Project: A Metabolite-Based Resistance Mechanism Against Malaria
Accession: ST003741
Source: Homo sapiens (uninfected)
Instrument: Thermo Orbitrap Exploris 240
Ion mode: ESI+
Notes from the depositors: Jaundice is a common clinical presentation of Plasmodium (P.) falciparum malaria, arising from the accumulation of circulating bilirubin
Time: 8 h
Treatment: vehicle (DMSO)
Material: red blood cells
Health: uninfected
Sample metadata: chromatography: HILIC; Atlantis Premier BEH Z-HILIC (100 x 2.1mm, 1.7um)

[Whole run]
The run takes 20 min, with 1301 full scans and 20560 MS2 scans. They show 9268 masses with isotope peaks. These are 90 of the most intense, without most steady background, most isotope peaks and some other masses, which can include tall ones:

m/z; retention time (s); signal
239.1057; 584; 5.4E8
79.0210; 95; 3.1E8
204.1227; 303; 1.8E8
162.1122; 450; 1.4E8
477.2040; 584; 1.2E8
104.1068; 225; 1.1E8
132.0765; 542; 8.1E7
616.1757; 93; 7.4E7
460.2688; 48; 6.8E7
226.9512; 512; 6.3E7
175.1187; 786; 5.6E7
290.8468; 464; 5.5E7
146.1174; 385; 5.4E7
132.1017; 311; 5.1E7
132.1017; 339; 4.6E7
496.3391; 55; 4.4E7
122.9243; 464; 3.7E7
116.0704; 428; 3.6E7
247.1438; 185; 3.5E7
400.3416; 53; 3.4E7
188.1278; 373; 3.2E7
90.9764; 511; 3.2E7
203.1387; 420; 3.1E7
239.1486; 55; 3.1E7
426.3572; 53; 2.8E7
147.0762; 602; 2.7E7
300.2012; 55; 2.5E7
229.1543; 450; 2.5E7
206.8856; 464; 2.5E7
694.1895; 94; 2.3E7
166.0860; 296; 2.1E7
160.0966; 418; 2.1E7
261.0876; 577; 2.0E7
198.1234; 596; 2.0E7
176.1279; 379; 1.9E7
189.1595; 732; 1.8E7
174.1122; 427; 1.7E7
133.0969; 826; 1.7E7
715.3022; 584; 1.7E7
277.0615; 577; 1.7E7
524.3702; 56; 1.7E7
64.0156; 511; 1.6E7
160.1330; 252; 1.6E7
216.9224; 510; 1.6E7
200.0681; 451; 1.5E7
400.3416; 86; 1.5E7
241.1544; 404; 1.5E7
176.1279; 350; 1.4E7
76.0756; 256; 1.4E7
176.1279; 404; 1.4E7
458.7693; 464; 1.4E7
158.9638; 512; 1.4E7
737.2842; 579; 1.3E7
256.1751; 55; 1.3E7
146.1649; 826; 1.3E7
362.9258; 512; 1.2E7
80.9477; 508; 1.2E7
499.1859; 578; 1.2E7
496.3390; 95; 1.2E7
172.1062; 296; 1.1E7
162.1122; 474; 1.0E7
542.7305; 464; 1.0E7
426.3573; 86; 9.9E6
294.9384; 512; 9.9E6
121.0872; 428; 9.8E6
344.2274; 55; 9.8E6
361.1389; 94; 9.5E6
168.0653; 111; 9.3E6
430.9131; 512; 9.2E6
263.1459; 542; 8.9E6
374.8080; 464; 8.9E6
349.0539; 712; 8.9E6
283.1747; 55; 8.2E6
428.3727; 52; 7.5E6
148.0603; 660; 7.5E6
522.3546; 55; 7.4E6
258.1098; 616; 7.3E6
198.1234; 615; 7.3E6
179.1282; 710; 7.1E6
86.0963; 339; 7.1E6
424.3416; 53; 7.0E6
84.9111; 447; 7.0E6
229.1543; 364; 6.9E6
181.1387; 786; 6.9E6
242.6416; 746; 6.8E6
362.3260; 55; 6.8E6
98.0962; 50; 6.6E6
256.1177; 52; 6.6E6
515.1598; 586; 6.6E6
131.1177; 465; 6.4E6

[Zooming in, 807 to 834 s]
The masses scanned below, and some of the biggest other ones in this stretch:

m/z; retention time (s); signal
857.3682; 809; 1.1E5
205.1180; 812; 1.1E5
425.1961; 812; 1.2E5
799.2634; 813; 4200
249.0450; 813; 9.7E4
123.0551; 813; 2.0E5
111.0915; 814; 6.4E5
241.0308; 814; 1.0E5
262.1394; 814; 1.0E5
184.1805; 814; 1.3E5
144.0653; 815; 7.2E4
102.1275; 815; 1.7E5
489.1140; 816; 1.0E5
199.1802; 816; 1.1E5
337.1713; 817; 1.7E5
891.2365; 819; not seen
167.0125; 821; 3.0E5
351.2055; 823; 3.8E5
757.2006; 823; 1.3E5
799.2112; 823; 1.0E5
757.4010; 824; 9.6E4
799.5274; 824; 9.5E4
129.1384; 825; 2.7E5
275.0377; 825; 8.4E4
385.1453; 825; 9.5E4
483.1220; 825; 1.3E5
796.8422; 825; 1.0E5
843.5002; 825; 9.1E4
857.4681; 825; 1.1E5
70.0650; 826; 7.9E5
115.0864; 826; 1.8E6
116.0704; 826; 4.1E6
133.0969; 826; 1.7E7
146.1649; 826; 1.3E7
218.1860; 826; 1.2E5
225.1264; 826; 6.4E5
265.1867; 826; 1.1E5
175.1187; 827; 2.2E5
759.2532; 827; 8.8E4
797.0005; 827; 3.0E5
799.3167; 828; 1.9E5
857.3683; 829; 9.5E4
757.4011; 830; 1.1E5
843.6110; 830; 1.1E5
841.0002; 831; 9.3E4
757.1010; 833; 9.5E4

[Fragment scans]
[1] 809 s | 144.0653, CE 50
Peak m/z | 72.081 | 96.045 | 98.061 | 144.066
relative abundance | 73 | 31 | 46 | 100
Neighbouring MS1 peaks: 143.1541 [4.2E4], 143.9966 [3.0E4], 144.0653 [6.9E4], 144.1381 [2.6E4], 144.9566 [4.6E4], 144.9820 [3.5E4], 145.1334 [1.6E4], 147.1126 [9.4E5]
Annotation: Ion C6H10NO3+, likely [M+H]+ of C6H9NO3; structure open. (p = 0.84) Class: Carboxylic acids and derivatives. The spectrum may be mixed.
Peak formulas, by exact mass: 144.066 C6H10NO3+ (precursor); 98.061 C5H8NO+; 96.045 C5H6NO+; 72.081 C4H10N+
Candidates for C6H9NO3 [M+H]+, with the chance of each: Trimethadione, CN1C(=O)OC(C)(C)C1=O (32%); other (68%)

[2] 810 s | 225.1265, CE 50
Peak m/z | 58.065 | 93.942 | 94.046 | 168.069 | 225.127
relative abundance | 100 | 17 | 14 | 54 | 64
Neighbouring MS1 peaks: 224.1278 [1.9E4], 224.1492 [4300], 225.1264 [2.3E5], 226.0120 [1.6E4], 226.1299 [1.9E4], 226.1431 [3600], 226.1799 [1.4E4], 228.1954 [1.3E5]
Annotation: Tentative composition C8H21N2O3S+. (p = 0.85).
Peak formulas, by exact mass: 225.127 C8H21N2O3S+ (precursor); 168.069 C5H14NO3S+; 58.065 C3H8N+

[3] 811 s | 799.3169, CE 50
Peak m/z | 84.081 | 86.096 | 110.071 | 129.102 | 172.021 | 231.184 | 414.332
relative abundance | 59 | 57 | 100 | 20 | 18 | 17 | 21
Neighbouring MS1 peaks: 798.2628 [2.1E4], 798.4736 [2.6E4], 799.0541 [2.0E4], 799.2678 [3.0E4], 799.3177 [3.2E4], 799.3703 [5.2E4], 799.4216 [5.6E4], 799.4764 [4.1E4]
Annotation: By mass alone: 129.102 C6H13N2O+, 110.071 C5H8N3+, 86.096 C5H12N+, 84.081 C5H10N+. Commonly read as 110.071 (histidine immonium), 86.096 (leucine or isoleucine immonium), 84.081 (lysine or pipecolate immonium), though other structures fit. The spectrum may be mixed.

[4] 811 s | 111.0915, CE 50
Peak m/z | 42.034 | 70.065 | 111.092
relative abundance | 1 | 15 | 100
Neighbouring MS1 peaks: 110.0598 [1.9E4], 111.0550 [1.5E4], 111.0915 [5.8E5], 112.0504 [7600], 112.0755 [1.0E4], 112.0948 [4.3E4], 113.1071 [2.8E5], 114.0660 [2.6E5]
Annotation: Ion formula C6H11N2+; adduct and structure open. A better scan would help confirm this. (p = 0.97).
Peak formulas, by exact mass: 111.092 C6H11N2+ (precursor); 70.065 C4H8N+; 42.034 C2H4N+

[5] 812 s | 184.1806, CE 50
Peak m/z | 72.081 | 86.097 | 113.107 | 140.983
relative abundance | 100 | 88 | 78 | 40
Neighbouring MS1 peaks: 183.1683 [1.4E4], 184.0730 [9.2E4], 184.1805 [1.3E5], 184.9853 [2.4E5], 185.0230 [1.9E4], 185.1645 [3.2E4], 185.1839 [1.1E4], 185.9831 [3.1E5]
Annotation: Ion C10H22N3+, likely [M+H]+ of C10H21N3; structure open. (p = 0.82).
Peak formulas, by exact mass: 113.107 C6H13N2+; 86.097 C5H12N+; 72.081 C4H10N+

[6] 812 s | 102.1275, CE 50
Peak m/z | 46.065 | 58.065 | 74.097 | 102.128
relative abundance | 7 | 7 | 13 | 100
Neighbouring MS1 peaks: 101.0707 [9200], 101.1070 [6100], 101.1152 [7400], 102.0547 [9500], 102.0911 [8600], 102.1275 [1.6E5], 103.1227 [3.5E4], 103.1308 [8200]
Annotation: [M+H]+ of C6H15N, probably Triethylamine, CCN(CC)CC. (p = 0.71). Class: Organonitrogen compounds.
Peak formulas, by exact mass: 102.128 C6H16N+ (precursor); 74.097 C4H12N+; 58.065 C3H8N+; 46.065 C2H8N+
Candidates for C6H15N [M+H]+, with the chance of each: Triethylamine, CCN(CC)CC (71%); other (29%)

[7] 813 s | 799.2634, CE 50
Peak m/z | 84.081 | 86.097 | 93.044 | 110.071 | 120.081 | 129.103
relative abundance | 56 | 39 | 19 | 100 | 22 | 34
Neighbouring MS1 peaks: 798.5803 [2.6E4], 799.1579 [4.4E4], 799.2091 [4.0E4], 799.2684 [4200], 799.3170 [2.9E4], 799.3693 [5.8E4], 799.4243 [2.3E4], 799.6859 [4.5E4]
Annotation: By mass alone: 120.081 C8H10N+, 110.071 C5H8N3+, 93.044 C5H5N2+, 86.097 C5H12N+, 84.081 C5H10N+. Commonly read as 120.081 (phenylalanine immonium), 110.071 (histidine immonium), 86.097 (leucine or isoleucine immonium), though other structures fit. The spectrum may be mixed.

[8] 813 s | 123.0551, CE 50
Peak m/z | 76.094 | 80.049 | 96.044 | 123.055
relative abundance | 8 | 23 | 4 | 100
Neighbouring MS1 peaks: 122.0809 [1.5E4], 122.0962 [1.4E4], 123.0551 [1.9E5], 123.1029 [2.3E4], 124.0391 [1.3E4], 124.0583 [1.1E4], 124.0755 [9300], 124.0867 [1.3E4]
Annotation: Tentatively Nicotinamide, NC(=O)c1cccnc1 (C6H6N2O, [M+H]+). (p = 0.51).
Peak formulas, by exact mass: 123.055 C6H7N2O+ (precursor); 96.044 C5H6NO+; 80.049 C5H6N+
Candidates for C6H6N2O [M+H]+, with the chance of each: Nicotinamide, NC(=O)c1cccnc1 (51%); Isonicotinamide, NC(=O)c1ccncc1 (11%); other (38%)

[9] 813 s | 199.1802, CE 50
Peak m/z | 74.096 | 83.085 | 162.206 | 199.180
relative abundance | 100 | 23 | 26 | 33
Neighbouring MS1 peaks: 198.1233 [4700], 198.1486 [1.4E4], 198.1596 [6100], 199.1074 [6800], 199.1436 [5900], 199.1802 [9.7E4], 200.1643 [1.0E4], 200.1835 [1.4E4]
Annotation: Ion C11H23N2O+, likely [M+H]+ of C11H22N2O; structure open. (p = 0.76).
Peak formulas, by exact mass: 199.180 C11H23N2O+ (precursor); 83.085 C6H11+; 74.096 C4H12N+
Candidates for C11H22N2O [M+H]+, with the chance of each: 1-butyl-3-cyclohexylurea, CCCCNC(=O)NC1CCCCC1 (16%); 3-cyclohexyl-1,1-diethylurea, CCN(CC)C(=O)NC1CCCCC1 (4%); 1-cyclohexyl-3-(2-methylpropyl)urea, CC(C)CNC(=O)NC1CCCCC1 (3%); other (77%)

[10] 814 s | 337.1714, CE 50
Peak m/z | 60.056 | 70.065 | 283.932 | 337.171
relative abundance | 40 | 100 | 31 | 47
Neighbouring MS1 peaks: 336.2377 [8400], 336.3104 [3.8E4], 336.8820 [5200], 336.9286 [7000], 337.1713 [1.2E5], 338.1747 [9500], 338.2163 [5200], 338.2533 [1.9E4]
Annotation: Ion C12H25N4O7+, likely [M+H]+ of C12H24N4O7; structure open. A better scan would help confirm this. (p = 0.87).
Peak formulas, by exact mass: 337.171 C12H25N4O7+ (precursor); 70.065 C4H8N+

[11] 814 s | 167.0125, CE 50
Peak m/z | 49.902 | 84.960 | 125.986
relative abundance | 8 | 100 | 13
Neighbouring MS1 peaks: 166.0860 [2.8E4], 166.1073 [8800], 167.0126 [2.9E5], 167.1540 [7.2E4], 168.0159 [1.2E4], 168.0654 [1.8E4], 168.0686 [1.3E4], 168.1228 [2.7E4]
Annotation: Likely inorganic or metal-containing ion. A better scan would help confirm this. (p = 0.78)

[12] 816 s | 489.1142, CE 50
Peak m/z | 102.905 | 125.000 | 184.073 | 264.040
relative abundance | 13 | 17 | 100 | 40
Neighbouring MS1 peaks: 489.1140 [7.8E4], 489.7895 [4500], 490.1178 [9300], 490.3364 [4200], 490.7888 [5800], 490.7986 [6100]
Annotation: Ion formula C14H27N4O11P2+; adduct and structure open. (p = 0.99).
Peak formulas, by exact mass: 184.073 C5H15NO4P+

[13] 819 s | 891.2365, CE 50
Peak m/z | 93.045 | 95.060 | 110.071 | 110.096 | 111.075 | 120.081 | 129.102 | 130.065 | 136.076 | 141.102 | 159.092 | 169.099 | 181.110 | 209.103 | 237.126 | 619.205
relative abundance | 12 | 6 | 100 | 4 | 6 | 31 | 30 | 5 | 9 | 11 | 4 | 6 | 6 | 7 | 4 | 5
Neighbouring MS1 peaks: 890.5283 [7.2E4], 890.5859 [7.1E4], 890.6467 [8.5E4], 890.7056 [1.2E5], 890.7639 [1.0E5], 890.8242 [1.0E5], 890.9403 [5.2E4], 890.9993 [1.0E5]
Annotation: By mass alone: 141.102 C7H13N2O+, 136.076 C8H10NO+, 130.065 C9H8N+, 129.102 C6H13N2O+, 120.081 C8H10N+, 110.071 C5H8N3+, 95.060 C5H7N2+, 93.045 C5H5N2+. Commonly read as 120.081 (phenylalanine immonium), 110.071 (histidine immonium), though other structures fit.

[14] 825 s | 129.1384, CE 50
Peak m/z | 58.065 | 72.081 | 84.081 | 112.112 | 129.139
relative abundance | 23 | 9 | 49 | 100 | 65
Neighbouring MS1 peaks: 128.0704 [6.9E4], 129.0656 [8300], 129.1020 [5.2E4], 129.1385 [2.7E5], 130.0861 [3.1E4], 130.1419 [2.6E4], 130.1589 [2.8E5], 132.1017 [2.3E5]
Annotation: Ion formula C7H17N2+; adduct and structure open. (p = 1.00). Class: Organonitrogen compounds. May be an in-source fragment.
Peak formulas, by exact mass: 129.139 C7H17N2+ (precursor); 112.112 C7H14N+; 84.081 C5H10N+; 72.081 C4H10N+; 58.065 C3H8N+

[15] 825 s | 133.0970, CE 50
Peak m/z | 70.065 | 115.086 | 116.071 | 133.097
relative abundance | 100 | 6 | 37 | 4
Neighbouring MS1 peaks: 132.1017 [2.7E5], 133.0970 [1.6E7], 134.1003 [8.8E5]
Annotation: [M+H]+ of C5H12N2O2, probably Ornithine, NCCCC(N)C(=O)O. (p = 0.83). Class: Carboxylic acids and derivatives.
Peak formulas, by exact mass: 133.097 C5H13N2O2+ (precursor); 116.071 C5H10NO2+; 115.086 C5H11N2O+; 70.065 C4H8N+
Candidates for C5H12N2O2 [M+H]+, with the chance of each: Ornithine, NCCCC(N)C(=O)O (83%); other (17%)

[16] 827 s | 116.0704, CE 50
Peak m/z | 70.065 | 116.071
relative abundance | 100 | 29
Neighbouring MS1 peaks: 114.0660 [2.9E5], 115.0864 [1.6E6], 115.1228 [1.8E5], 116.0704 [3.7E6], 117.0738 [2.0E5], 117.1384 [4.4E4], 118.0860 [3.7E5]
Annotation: Elutes with scan 15, and the two masses fit one molecule, C5H12N2O2, as [M+H]+ there and [M+H-NH3]+ here. The ion is then C5H10NO2+.
Peak formulas, by exact mass: 116.071 C5H10NO2+ (precursor); 70.065 C4H8N+

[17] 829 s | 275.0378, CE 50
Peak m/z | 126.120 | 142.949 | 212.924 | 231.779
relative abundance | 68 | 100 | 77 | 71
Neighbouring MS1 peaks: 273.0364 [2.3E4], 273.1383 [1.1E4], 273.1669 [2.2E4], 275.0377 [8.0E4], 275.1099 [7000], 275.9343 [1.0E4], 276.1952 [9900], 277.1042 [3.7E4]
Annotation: Likely inorganic or metal-containing ion. (p = 0.65)

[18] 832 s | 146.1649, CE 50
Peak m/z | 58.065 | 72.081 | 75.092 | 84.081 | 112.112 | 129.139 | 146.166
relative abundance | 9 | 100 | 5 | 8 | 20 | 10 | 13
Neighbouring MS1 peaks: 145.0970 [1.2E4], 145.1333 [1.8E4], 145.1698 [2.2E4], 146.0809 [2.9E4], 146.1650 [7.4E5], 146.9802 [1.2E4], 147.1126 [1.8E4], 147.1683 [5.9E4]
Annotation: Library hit: spermidine; C7H19N3; [M+H]+; NCCCCNCCCN. Isomers are not excluded.
Peak formulas, by exact mass: 146.166 C7H20N3+ (precursor); 129.139 C7H17N2+; 75.092 C3H11N2+; 72.081 C4H10N+ (piece *CCCCN); 58.065 C3H8N+

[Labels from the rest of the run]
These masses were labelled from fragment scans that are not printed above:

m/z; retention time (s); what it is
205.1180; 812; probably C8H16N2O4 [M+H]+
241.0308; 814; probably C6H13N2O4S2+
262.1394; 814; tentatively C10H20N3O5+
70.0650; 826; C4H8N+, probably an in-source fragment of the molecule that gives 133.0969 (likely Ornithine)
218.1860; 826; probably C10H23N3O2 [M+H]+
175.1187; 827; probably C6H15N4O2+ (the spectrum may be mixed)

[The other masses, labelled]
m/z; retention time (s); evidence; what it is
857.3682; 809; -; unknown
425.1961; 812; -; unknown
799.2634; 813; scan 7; unknown
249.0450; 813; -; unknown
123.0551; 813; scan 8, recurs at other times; tentatively Nicotinamide, C6H6N2O [M+H]+ (perhaps background, or a peak's tail)
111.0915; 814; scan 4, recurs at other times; probably C6H11N2+ (perhaps background, or a peak's tail)
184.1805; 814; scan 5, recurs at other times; probably C10H21N3 [M+H]+ (perhaps background, or a peak's tail)
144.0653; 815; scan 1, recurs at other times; probably C6H9NO3 [M+H]+ (the spectrum may be mixed) (perhaps background, or a peak's tail)
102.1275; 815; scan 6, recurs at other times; likely Triethylamine, C6H15N [M+H]+, usually a lab contaminant (perhaps background, or a peak's tail)
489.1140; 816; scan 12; C14H27N4O11P2+
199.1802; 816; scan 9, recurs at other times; probably C11H22N2O [M+H]+ (perhaps background, or a peak's tail)
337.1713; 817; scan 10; probably C12H24N4O7 [M+H]+
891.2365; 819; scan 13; unknown
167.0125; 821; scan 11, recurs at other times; probably an inorganic or metal-containing ion (perhaps background, or a peak's tail)
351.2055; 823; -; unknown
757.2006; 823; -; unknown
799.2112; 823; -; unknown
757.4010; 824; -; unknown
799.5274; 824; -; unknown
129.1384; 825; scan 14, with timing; probably [M+H-NH3]+ of the molecule that gives 146.1649 (putatively spermidine)
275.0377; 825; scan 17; probably an inorganic or metal-containing ion
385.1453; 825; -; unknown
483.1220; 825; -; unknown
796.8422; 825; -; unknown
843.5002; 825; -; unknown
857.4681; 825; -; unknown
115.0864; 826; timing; probably [M+H-H2O]+ of the molecule that gives 133.0969 (likely Ornithine)
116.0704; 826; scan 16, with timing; probably [M+H-NH3]+ of the molecule that gives 133.0969 (likely Ornithine)
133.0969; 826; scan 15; likely Ornithine, C5H12N2O2 [M+H]+
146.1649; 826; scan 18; putatively spermidine, C7H19N3 [M+H]+
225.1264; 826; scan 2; tentatively C8H21N2O3S+
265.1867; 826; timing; probably [2M+H]+ of the molecule that gives 133.0969 (likely Ornithine)
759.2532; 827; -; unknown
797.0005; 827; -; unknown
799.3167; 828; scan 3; unknown
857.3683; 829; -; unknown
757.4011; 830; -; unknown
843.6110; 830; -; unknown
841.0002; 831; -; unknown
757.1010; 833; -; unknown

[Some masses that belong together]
- At 826 s, 5 masses probably come from one molecule, likely Ornithine (C5H12N2O2): 133.0969 [M+H]+, 115.0864 [M+H-H2O]+, 265.1867 [2M+H]+, 116.0704 [M+H-NH3]+ and 70.0650 fragment.
- At 826 s, 2 masses probably come from one molecule, putatively spermidine (C7H19N3): 146.1649 [M+H]+ and 129.1384 [M+H-NH3]+.